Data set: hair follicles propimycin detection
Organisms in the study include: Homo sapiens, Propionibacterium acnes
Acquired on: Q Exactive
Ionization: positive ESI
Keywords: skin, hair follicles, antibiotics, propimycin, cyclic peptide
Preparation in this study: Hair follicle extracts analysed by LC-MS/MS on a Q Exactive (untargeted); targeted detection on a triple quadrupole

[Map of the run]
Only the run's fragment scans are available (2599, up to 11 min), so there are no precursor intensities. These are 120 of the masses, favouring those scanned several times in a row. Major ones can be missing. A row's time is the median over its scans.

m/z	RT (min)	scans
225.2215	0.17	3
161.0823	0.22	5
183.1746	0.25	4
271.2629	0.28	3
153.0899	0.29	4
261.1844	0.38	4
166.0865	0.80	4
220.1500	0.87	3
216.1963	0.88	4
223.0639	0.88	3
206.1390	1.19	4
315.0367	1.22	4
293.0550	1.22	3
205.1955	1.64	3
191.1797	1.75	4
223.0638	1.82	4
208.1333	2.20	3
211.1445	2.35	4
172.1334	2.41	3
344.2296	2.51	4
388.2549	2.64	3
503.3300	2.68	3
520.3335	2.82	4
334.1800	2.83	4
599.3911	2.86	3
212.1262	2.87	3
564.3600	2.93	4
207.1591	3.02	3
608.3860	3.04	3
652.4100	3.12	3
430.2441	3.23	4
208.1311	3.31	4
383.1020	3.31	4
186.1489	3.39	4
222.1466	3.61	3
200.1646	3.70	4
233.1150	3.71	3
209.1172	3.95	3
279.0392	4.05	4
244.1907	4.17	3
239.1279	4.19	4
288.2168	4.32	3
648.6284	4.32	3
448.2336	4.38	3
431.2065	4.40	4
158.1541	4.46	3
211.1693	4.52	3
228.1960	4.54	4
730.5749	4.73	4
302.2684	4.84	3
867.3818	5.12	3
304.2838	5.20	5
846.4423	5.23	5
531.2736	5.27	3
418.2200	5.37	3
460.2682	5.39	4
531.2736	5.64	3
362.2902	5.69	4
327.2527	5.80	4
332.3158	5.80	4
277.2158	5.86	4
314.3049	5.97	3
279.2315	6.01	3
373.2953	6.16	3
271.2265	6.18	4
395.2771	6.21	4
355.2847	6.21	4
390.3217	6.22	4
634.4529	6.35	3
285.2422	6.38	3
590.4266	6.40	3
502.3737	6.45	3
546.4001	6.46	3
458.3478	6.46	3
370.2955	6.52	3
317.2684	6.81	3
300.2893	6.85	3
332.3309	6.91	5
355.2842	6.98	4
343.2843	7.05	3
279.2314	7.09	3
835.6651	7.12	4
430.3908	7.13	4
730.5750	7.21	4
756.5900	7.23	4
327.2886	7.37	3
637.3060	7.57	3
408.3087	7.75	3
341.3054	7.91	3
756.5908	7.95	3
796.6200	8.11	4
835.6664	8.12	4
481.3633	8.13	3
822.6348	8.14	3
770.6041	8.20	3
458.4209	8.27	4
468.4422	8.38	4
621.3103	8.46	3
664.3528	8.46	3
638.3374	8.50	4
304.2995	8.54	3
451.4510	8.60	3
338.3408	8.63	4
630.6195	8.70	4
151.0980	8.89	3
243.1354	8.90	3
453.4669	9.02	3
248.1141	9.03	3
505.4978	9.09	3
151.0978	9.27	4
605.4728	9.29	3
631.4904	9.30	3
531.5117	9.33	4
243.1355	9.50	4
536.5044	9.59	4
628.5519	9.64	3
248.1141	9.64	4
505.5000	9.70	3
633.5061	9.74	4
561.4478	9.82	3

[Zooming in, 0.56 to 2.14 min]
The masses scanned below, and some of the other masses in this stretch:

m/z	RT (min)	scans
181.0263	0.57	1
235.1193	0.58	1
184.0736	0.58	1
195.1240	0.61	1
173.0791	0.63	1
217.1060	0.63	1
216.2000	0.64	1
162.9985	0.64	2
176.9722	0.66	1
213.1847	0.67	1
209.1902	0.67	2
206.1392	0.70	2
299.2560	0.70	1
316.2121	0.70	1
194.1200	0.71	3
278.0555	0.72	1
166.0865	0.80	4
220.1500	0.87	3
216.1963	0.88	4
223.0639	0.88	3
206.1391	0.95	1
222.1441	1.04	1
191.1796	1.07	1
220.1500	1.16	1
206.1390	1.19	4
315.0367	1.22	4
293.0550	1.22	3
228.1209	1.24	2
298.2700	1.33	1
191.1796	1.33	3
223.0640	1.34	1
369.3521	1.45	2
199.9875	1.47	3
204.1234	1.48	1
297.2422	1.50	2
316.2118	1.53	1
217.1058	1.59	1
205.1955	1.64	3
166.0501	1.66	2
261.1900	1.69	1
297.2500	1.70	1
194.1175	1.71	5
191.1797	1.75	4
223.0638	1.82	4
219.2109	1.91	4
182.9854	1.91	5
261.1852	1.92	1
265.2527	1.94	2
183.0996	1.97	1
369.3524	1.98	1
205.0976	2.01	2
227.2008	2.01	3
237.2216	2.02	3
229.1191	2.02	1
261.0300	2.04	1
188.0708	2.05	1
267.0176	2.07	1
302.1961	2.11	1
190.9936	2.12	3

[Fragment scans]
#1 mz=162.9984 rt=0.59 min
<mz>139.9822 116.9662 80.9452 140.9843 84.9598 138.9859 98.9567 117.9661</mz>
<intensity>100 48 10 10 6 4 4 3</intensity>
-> Likely inorganic or metal-containing ion.

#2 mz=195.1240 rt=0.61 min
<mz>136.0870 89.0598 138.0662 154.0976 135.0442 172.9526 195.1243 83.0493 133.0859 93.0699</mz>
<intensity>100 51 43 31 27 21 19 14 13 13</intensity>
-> Tentative composition C9H15N4O+.
Peak assignments:
83.0493 C5H7O+
93.0699 C7H9+
136.0870 C7H10N3+ (C2H5NO lost)
138.0662 C6H8N3O+ (C3H7N lost)
154.0976 C7H12N3O+ (C2H3N lost)
195.1243 C9H15N4O+ (precursor)

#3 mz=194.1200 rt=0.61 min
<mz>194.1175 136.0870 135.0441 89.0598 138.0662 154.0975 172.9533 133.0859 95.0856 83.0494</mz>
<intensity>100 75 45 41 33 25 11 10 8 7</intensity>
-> The ion is C11H16NO2+.

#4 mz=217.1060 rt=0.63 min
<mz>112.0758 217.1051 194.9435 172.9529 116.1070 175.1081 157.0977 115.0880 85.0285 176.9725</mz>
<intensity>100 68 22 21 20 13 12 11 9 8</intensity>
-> Small ions: 85.0285 C4H5O2+.

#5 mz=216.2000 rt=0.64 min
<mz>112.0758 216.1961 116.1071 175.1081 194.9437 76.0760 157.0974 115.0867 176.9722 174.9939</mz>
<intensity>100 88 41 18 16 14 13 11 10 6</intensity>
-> Unassigned.

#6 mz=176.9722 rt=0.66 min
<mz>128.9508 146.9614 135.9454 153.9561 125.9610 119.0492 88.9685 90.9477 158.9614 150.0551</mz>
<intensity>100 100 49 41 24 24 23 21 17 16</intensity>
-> Likely inorganic or metal-containing ion.

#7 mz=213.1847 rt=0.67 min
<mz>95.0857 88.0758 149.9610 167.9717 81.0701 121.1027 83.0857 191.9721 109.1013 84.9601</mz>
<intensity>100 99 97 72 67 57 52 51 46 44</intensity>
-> Likely formula C13H24O2 ([M+H]+, ion C13H25O2+). Much of the strong signal is not assigned to this ion.

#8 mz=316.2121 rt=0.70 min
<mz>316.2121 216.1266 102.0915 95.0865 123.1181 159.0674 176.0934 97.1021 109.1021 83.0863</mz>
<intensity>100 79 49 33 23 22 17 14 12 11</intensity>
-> Likely formula C16H29NO5 ([M+H]+, ion C16H30NO5+).
Peak assignments:
83.0863 C6H11+
95.0865 C7H11+
97.1021 C7H13+
102.0915 C5H12NO+
109.1021 C8H13+
159.0674 C10H9NO+•
316.2121 C16H30NO5+ (precursor)
Candidates for C16H29NO5 [M+H]+, with the chance of each:
COC(=O)CCC(=O)OCCN1C(C)(C)CC(O)CC1(C)C 0.41
not listed 0.59

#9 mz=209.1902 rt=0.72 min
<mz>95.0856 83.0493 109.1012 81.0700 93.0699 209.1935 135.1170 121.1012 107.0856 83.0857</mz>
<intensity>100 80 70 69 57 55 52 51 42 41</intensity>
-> Small ions: 109.1012 C8H13+, 107.0856 C8H11+, 95.0856 C7H11+, 93.0699 C7H9+, 83.0857 C6H11+, 81.0700 C6H9+.

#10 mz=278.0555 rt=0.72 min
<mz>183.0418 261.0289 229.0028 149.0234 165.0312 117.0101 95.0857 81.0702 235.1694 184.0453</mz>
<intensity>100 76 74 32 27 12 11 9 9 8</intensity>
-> Precursor loses NH3 to 261.0289. Candidate ion formulas, none certain: C6H18NO7P2+, score 0.49; C11H14NNaO4P+, score 0.32.

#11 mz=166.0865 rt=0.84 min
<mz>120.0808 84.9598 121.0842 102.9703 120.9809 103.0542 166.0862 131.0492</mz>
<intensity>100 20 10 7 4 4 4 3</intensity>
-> [M+H]+ of C9H11NO2, probably Phenylalanine, NC(Cc1ccccc1)C(=O)O.
Peak assignments:
120.0808 C8H10N+ phenylalanine immonium
166.0862 C9H12NO2+ (precursor)
Candidates for C9H11NO2 [M+H]+, with the chance of each:
Phenylalanine, NC(Cc1ccccc1)C(=O)O 0.83
not listed 0.17

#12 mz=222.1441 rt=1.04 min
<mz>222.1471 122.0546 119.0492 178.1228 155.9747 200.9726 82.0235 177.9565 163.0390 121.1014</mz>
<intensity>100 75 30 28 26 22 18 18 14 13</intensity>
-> Unassigned.

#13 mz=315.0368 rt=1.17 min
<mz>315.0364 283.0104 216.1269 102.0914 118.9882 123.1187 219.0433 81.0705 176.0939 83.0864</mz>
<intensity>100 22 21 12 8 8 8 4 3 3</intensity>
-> Precursor loses CH4O to 283.0104. Small ions: 83.0864 C6H11+, 81.0705 C6H9+.

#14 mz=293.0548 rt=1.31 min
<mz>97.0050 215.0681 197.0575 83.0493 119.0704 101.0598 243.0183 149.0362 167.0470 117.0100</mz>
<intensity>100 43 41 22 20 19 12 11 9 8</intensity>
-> Small ions: 119.0704 C5H11O3+. Candidate ion formulas, none certain: C7H19O8P2+, score 0.19.

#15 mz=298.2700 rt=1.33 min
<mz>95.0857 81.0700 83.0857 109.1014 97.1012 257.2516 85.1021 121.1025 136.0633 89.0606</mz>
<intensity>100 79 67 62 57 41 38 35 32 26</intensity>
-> Small ions: 97.1012 C7H13+, 95.0857 C7H11+, 89.0606 C4H9O2+, 85.1021 C6H13+, 83.0857 C6H11+, 81.0700 C6H9+.

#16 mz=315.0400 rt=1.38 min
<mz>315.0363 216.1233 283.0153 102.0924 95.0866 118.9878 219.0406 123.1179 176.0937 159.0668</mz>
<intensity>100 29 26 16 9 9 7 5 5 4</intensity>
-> Precursor loses CH4O to 283.0153. Small ions: 102.0924 C5H12NO+.

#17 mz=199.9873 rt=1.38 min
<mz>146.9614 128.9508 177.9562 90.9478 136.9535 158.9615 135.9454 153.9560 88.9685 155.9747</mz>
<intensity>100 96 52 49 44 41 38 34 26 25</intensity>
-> Likely inorganic or metal-containing ion.

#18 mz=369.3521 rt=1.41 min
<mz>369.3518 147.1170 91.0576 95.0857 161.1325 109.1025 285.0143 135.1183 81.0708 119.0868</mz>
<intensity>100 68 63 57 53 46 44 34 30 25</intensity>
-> The ion is C27H45+. This scan alone may not settle the call.

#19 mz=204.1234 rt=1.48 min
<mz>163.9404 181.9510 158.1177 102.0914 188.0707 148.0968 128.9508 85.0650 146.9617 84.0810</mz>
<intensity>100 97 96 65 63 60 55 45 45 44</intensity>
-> The ion is C9H18NO4+. Much of the strong signal is not assigned to this ion.

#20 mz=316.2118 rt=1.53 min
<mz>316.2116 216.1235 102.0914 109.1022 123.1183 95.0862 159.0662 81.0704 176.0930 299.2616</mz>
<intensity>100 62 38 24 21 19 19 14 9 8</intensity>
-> Likely formula C16H29NO5 ([M+H]+, ion C16H30NO5+).
Peak assignments:
81.0704 C6H9+
95.0862 C7H11+
102.0914 C5H12NO+
159.0662 C7H11O4+
216.1235 C10H18NO4+
316.2116 C16H30NO5+ (precursor)
Candidates for C16H29NO5 [M+H]+, with the chance of each:
COC(=O)CCC(=O)OCCN1C(C)(C)CC(O)CC1(C)C 0.41
not listed 0.59

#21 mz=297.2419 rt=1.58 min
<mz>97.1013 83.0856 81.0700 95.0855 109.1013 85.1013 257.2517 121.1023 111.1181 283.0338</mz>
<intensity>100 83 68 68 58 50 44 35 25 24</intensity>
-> The ion is C18H33O3+. This scan alone may not settle the call.
Peak assignments:
81.0700 C6H9+
83.0856 C6H11+
85.1013 C6H13+
95.0855 C7H11+
97.1013 C7H13+
109.1013 C8H13+

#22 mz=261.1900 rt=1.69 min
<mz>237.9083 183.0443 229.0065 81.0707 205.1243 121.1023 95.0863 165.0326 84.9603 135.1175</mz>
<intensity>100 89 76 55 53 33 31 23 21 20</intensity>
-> Unassigned.

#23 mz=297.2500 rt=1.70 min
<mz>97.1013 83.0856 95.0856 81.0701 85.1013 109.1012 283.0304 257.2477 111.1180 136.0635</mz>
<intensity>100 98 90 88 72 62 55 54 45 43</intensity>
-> Small ions: 97.1013 C7H13+, 95.0856 C7H11+, 85.1013 C6H13+, 83.0856 C6H11+, 81.0701 C6H9+.

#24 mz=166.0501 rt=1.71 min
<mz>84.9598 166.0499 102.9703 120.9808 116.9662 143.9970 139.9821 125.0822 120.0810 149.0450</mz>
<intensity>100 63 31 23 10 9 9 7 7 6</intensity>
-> Tentative composition C8H8NO3+. This spectrum alone may not be enough to confirm it. Much of the strong signal is not assigned to this ion.

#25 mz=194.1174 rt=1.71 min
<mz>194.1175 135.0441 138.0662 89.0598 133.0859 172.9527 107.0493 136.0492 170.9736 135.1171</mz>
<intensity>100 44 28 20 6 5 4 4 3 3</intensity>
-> The ion is C11H16NO2+. This scan alone may not settle the call.
Peak assignments:
107.0493 C7H7O+ (C4H9NO lost)
135.0441 C8H7O2+ (C3H9N lost)
194.1175 C11H16NO2+ (precursor)

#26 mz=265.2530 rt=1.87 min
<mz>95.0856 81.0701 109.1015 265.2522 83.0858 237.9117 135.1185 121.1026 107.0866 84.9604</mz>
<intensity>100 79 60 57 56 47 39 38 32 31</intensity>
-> The ion is C18H33O+. This scan alone may not settle the call.

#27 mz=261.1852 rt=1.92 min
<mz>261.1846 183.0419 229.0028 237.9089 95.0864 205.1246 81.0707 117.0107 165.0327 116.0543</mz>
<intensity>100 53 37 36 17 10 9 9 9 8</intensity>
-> Small ions: 95.0864 C7H11+, 81.0707 C6H9+.

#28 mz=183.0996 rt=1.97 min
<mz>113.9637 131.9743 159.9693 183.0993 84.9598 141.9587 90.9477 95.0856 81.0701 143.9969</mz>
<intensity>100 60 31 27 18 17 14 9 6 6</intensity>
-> Likely inorganic or metal-containing ion. This scan alone may not settle the call.

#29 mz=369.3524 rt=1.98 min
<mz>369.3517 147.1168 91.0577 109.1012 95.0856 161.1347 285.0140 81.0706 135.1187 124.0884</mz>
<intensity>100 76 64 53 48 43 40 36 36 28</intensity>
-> The ion is C27H45+. This scan alone may not settle the call.

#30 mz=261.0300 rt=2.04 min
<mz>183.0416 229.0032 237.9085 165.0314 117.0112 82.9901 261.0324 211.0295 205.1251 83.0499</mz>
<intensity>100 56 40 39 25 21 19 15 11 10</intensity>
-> Likely metal adduct ion.

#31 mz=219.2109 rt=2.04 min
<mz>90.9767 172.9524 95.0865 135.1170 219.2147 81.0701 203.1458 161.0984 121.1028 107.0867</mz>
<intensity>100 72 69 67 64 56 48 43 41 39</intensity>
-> The ion is C16H27+. This scan alone may not settle the call.

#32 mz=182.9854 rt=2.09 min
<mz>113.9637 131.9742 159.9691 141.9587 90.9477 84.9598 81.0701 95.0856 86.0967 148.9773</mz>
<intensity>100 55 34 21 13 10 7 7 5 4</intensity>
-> Likely inorganic or metal-containing ion.

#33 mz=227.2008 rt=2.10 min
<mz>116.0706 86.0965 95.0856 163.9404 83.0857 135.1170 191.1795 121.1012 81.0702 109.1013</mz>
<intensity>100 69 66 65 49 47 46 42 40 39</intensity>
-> Precursor loses 2 H2O to 191.1795. Small ions: 109.1013 C8H13+, 95.0856 C7H11+, 83.0857 C6H11+, 81.0702 C6H9+.

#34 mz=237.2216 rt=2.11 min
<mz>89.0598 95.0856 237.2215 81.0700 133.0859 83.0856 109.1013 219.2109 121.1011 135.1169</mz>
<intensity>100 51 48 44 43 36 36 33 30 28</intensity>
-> Tentative composition C16H29O+.
Peak assignments:
81.0700 C6H9+
83.0856 C6H11+
95.0856 C7H11+
109.1013 C8H13+
219.2109 C16H27+ (H2O lost)
237.2215 C16H29O+ (precursor)

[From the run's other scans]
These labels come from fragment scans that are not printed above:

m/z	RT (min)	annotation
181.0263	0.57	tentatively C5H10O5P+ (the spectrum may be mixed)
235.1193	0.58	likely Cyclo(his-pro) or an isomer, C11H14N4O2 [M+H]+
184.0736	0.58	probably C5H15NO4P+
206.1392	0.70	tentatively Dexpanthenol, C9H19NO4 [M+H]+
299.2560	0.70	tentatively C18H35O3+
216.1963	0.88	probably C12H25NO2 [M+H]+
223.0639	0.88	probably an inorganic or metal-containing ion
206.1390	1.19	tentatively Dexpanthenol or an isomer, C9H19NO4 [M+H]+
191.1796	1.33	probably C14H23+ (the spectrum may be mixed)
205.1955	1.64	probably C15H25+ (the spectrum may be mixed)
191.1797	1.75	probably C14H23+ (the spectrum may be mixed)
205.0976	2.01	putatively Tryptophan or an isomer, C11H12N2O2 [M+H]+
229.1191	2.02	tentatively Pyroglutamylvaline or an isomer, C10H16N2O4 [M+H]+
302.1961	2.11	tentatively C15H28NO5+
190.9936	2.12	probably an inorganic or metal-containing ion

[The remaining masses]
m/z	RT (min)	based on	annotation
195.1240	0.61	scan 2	tentatively C9H15N4O+
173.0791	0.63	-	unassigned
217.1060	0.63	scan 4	unassigned
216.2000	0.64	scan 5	unassigned
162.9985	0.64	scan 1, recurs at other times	probably an inorganic or metal-containing ion (perhaps background, or a peak's tail)
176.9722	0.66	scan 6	probably an inorganic or metal-containing ion
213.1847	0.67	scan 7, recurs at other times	probably C13H24O2 [M+H]+ (the spectrum may be mixed) (perhaps background, or a peak's tail)
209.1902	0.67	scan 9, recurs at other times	unassigned (perhaps background, or a peak's tail)
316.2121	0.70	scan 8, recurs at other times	probably C16H29NO5 [M+H]+ (perhaps background, or a peak's tail)
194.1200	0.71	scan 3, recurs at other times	probably C11H16NO2+ (perhaps background, or a peak's tail)
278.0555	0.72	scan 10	unassigned
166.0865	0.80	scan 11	likely Phenylalanine, C9H11NO2 [M+H]+
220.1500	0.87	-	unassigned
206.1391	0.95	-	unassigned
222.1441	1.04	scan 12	unassigned
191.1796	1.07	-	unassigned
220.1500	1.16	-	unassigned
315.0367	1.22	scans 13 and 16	unassigned
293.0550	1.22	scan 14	unassigned
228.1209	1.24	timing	probably [M+Na]+ of the molecule that gives 206.1390 (tentatively Dexpanthenol or an isomer)
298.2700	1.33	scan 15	unassigned
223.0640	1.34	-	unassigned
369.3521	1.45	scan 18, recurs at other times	probably C27H45+ (perhaps background, or a peak's tail)
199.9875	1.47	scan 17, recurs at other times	probably an inorganic or metal-containing ion (perhaps background, or a peak's tail)
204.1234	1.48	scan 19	probably C9H18NO4+ (the spectrum may be mixed)
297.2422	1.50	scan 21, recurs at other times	probably C18H33O3+ (perhaps background, or a peak's tail)
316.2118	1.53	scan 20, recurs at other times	probably C16H29NO5 [M+H]+ (perhaps background, or a peak's tail)
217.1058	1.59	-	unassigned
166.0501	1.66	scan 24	tentatively C8H8NO3+ (the spectrum may be mixed)
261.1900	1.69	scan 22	unassigned
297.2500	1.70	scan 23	unassigned
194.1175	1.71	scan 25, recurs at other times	probably C11H16NO2+ (perhaps background, or a peak's tail)
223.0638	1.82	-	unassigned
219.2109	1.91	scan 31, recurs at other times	probably C16H27+ (perhaps background, or a peak's tail)
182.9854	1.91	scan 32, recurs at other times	probably an inorganic or metal-containing ion (perhaps background, or a peak's tail)
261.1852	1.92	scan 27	unassigned
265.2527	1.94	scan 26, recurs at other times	probably C18H33O+ (perhaps background, or a peak's tail)
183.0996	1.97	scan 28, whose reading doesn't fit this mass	unassigned
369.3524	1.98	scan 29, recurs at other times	probably C27H45+ (perhaps background, or a peak's tail)
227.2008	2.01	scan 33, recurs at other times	unassigned (perhaps background, or a peak's tail)
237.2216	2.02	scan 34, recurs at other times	tentatively C16H29O+ (perhaps background, or a peak's tail)
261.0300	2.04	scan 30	probably a metal adduct ion
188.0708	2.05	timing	probably [M+H-NH3]+ of the molecule that gives 205.0976 (putatively Tryptophan or an isomer)
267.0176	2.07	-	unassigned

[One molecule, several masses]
- At 1.19 min, 2 masses probably come from one molecule, tentatively Dexpanthenol or an isomer (C9H19NO4): 206.1390 [M+H]+ and 228.1209 [M+Na]+.
- At 2.01 min, 2 masses probably come from one molecule, putatively Tryptophan or an isomer (C11H12N2O2): 205.0976 [M+H]+ and 188.0708 [M+H-NH3]+.